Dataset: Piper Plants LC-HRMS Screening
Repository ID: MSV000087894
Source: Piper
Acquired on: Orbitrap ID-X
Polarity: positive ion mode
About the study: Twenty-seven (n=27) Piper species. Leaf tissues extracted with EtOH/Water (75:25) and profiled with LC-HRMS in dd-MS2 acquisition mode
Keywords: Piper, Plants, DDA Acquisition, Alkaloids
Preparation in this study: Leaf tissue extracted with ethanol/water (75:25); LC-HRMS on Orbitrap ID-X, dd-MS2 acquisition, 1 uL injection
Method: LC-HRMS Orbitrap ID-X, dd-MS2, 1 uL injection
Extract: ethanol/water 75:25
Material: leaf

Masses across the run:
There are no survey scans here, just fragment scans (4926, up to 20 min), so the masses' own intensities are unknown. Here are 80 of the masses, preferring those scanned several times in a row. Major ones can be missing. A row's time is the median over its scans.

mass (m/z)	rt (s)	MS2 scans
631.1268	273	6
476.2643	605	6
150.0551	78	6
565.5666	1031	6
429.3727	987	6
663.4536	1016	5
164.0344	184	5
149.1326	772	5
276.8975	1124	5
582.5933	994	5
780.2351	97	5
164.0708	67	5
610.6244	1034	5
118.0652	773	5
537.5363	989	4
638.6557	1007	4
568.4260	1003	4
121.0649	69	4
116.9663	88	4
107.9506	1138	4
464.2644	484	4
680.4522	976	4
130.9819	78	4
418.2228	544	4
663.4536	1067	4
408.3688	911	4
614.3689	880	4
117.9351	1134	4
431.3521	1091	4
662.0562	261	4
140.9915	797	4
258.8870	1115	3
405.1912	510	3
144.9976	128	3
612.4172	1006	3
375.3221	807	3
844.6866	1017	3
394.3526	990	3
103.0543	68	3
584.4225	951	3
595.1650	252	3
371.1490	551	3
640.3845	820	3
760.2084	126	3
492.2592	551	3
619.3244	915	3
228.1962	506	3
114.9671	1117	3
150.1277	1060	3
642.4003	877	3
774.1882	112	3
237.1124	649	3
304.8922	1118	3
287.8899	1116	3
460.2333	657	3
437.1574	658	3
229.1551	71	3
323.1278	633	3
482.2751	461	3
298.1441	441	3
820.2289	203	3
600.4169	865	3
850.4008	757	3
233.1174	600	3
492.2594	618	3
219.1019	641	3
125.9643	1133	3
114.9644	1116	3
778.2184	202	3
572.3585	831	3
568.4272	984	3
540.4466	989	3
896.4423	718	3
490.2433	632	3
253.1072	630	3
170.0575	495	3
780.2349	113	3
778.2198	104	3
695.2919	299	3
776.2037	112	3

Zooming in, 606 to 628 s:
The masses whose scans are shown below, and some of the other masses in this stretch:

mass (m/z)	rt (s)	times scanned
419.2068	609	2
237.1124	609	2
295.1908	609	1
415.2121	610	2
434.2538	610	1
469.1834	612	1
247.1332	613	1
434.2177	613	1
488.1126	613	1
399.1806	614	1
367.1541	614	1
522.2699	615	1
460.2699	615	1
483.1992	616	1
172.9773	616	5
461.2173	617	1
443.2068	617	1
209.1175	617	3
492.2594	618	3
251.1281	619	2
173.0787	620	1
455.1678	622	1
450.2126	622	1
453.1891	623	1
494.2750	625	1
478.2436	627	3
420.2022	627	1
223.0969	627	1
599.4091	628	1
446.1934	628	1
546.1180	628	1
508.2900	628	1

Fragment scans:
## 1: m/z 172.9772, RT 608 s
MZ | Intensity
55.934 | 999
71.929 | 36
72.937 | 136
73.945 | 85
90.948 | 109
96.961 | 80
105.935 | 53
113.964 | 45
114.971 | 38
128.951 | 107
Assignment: Likely inorganic or metal-containing ion.

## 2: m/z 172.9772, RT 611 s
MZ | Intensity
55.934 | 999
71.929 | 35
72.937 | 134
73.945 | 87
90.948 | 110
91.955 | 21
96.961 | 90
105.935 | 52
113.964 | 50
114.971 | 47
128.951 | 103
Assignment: Likely inorganic or metal-containing ion.

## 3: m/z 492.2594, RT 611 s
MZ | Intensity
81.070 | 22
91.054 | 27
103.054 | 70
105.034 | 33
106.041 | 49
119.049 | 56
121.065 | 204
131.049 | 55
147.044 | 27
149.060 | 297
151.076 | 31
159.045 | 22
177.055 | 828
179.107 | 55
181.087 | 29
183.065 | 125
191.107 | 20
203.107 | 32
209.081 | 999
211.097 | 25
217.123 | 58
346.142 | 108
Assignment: Assigned product ions: 209.081 C11H13O4+, 183.065 C9H11O4+, 177.055 C10H9O3+, 149.060 C9H9O2+, 121.065 C8H9O+, 103.054 C8H7+. Ion C26H38NO8+, likely [M+NH4]+ of C26H34O8; structure open.

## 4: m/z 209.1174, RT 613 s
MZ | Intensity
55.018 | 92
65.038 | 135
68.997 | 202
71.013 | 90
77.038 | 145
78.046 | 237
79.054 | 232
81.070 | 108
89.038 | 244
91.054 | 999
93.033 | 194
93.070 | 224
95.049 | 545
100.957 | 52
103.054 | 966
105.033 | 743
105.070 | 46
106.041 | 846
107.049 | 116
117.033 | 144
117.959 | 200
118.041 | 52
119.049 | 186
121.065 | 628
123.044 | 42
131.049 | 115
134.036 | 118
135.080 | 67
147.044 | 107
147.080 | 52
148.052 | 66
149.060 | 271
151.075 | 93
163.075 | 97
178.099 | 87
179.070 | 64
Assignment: Fragment formulas: 149.060 C9H9O2+, 121.065 C8H9O+, 105.033 C7H5O+, 103.054 C8H7+, 95.049 C6H7O+, 91.054 C7H7+. Ion formula C12H17O3+; adduct and structure open.

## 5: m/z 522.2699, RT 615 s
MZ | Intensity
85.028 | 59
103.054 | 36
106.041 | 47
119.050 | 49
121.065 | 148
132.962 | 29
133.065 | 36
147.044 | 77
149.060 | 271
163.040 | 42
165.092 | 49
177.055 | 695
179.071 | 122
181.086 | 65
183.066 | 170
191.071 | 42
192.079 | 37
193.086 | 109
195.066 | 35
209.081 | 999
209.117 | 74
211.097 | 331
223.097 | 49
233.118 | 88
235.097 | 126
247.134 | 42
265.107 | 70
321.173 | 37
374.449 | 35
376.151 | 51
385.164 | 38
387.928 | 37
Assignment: Peaks explained: 211.097 C11H15O4+, 209.081 C11H13O4+, 183.066 C9H11O4+, 177.055 C10H9O3+, 149.060 C9H9O2+, 121.065 C8H9O+. Tentative composition C27H40NO9+.

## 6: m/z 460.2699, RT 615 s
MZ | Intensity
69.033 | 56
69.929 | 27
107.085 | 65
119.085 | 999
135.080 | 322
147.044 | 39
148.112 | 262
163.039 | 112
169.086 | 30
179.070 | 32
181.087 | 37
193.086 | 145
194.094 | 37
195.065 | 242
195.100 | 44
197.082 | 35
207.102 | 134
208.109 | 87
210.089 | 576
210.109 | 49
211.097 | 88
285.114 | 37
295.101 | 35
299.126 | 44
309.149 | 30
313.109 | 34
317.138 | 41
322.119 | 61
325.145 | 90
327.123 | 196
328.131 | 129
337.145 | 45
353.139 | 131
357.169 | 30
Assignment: Small ions: 148.112 C10H14N+, 135.080 C9H11O+, 119.085 C9H11+, 107.085 C8H11+, 69.033 C4H5O+. Tentative formulas, best first: C26H38NO6+ 0.74. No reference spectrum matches.

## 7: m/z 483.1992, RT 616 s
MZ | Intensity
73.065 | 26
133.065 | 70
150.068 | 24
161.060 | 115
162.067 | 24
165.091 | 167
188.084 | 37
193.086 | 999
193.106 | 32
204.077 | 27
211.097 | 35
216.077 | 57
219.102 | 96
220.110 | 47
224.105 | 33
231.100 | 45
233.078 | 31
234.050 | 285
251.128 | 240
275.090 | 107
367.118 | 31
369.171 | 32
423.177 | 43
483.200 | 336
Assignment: Ion formula C25H32NaO8+; adduct and structure open. This ion alone may not settle the call.

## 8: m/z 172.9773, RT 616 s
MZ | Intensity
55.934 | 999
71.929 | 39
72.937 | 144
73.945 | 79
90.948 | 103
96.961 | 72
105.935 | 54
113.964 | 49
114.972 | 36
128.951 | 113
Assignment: Likely inorganic or metal-containing ion.

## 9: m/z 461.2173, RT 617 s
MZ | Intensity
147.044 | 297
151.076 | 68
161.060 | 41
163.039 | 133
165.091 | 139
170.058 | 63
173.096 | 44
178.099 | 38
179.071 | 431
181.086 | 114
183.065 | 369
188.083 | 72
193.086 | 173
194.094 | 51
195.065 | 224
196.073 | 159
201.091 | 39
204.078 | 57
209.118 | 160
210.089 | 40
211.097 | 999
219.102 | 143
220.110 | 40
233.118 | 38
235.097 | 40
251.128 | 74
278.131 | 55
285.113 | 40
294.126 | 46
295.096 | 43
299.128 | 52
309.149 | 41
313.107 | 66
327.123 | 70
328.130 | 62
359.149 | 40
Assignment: Ion C25H33O8+, likely [M+H]+ of C25H32O8; structure open.

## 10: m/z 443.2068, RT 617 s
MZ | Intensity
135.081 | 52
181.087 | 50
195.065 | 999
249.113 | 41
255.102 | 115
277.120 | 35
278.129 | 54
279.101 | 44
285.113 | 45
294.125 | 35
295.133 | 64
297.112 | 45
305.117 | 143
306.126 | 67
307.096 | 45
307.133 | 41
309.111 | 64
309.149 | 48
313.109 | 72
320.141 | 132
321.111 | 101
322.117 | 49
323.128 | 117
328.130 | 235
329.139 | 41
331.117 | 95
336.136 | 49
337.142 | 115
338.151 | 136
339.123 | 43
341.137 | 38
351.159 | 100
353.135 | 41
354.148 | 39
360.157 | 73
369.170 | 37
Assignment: Tentative composition C25H31O7+.

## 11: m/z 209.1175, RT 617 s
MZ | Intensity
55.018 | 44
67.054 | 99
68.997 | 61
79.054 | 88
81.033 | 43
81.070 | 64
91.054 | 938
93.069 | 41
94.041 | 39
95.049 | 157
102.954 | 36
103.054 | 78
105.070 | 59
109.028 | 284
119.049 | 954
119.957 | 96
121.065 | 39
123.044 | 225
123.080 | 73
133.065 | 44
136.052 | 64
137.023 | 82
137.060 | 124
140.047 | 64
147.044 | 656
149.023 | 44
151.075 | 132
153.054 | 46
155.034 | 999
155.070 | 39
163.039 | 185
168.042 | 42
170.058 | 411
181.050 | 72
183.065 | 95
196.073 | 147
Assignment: Ion formula C12H17O3+; adduct and structure open.
Possible structures for C12H16O3 [M+H]+ (probability):
- Elemicin, C=CCc1cc(OC)c(OC)c(OC)c1 (33%)
- Isoelemicin, CC=Cc1cc(OC)c(OC)c(OC)c1 (17%)
- gamma-Asarone, C=CCc1cc(OC)c(OC)cc1OC (14%)
- not listed (36%)

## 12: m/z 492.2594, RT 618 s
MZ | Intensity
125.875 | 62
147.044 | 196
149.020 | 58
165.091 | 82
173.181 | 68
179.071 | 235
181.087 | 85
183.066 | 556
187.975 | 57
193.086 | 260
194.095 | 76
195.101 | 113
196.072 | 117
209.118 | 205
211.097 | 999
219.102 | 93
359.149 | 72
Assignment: Ion C26H38NO8+, likely [M+NH4]+ of C26H34O8; structure open.

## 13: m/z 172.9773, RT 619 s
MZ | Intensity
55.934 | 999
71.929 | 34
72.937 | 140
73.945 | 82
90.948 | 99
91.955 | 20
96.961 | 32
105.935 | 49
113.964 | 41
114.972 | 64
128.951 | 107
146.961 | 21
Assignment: Likely inorganic or metal-containing ion.

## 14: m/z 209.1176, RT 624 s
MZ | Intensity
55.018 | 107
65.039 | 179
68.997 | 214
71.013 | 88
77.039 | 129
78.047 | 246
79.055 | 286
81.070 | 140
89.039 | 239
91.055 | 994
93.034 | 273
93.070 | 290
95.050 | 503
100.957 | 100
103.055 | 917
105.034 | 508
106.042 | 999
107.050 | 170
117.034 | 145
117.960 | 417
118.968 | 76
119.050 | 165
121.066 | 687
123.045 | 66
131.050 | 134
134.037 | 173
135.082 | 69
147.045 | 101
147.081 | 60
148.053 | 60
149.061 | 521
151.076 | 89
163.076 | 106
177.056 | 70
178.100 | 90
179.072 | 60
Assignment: Ion formula C12H17O3+; adduct and structure open.

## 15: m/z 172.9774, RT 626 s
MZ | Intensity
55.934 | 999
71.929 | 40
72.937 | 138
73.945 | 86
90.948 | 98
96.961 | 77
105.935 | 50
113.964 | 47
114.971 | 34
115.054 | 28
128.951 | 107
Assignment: Likely inorganic or metal-containing ion.

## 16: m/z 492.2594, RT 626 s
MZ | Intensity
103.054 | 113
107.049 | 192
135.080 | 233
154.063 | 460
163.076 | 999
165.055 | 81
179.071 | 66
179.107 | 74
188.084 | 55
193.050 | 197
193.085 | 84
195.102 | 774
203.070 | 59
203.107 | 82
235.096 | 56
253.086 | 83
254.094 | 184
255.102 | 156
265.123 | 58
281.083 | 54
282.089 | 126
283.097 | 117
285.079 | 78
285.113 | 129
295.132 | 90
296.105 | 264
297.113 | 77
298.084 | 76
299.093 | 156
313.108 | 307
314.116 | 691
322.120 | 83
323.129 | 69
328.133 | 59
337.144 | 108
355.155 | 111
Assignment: Assigned ions: 255.102 C16H15O3+, 195.102 C11H15O3+, 193.050 C10H9O4+, 163.076 C10H11O2+, 135.080 C9H11O+, 107.049 C7H7O+. Tentative composition C26H38NO8+.

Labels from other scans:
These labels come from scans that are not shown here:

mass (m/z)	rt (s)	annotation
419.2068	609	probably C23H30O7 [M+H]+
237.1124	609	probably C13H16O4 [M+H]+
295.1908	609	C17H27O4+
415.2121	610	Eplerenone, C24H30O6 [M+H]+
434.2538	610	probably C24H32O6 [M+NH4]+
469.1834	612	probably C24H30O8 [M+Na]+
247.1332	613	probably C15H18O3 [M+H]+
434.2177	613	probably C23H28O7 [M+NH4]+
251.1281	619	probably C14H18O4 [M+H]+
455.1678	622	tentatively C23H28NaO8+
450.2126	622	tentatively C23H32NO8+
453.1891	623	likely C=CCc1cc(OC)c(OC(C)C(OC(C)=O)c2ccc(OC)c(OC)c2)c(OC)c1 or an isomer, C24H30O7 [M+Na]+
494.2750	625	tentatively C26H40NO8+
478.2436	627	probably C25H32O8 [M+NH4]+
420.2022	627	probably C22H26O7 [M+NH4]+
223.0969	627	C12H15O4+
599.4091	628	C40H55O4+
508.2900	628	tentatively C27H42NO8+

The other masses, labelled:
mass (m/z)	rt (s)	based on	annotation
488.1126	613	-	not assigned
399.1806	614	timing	probably [M+H-H2O]+ of the molecule that gives 434.2177 (C23H28O7)
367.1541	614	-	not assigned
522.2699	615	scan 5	tentatively C27H40NO9+
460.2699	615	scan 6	not assigned
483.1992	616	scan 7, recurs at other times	probably C25H32NaO8+ (perhaps background, or a peak's tail)
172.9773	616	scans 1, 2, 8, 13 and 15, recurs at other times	probably an inorganic or metal-containing ion (perhaps background, or a peak's tail)
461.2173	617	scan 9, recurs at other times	probably C25H32O8 [M+H]+ (perhaps background, or a peak's tail)
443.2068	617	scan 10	tentatively C25H31O7+
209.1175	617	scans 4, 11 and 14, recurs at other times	C12H17O3+ (perhaps background, or a peak's tail)
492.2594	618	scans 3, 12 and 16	probably C26H34O8 [M+NH4]+
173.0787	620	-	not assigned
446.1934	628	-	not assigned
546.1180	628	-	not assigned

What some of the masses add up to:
- At 613 s, 2 masses probably come from one molecule, C23H28O7: 434.2177 [M+NH4]+ and 399.1806 [M+H-H2O]+.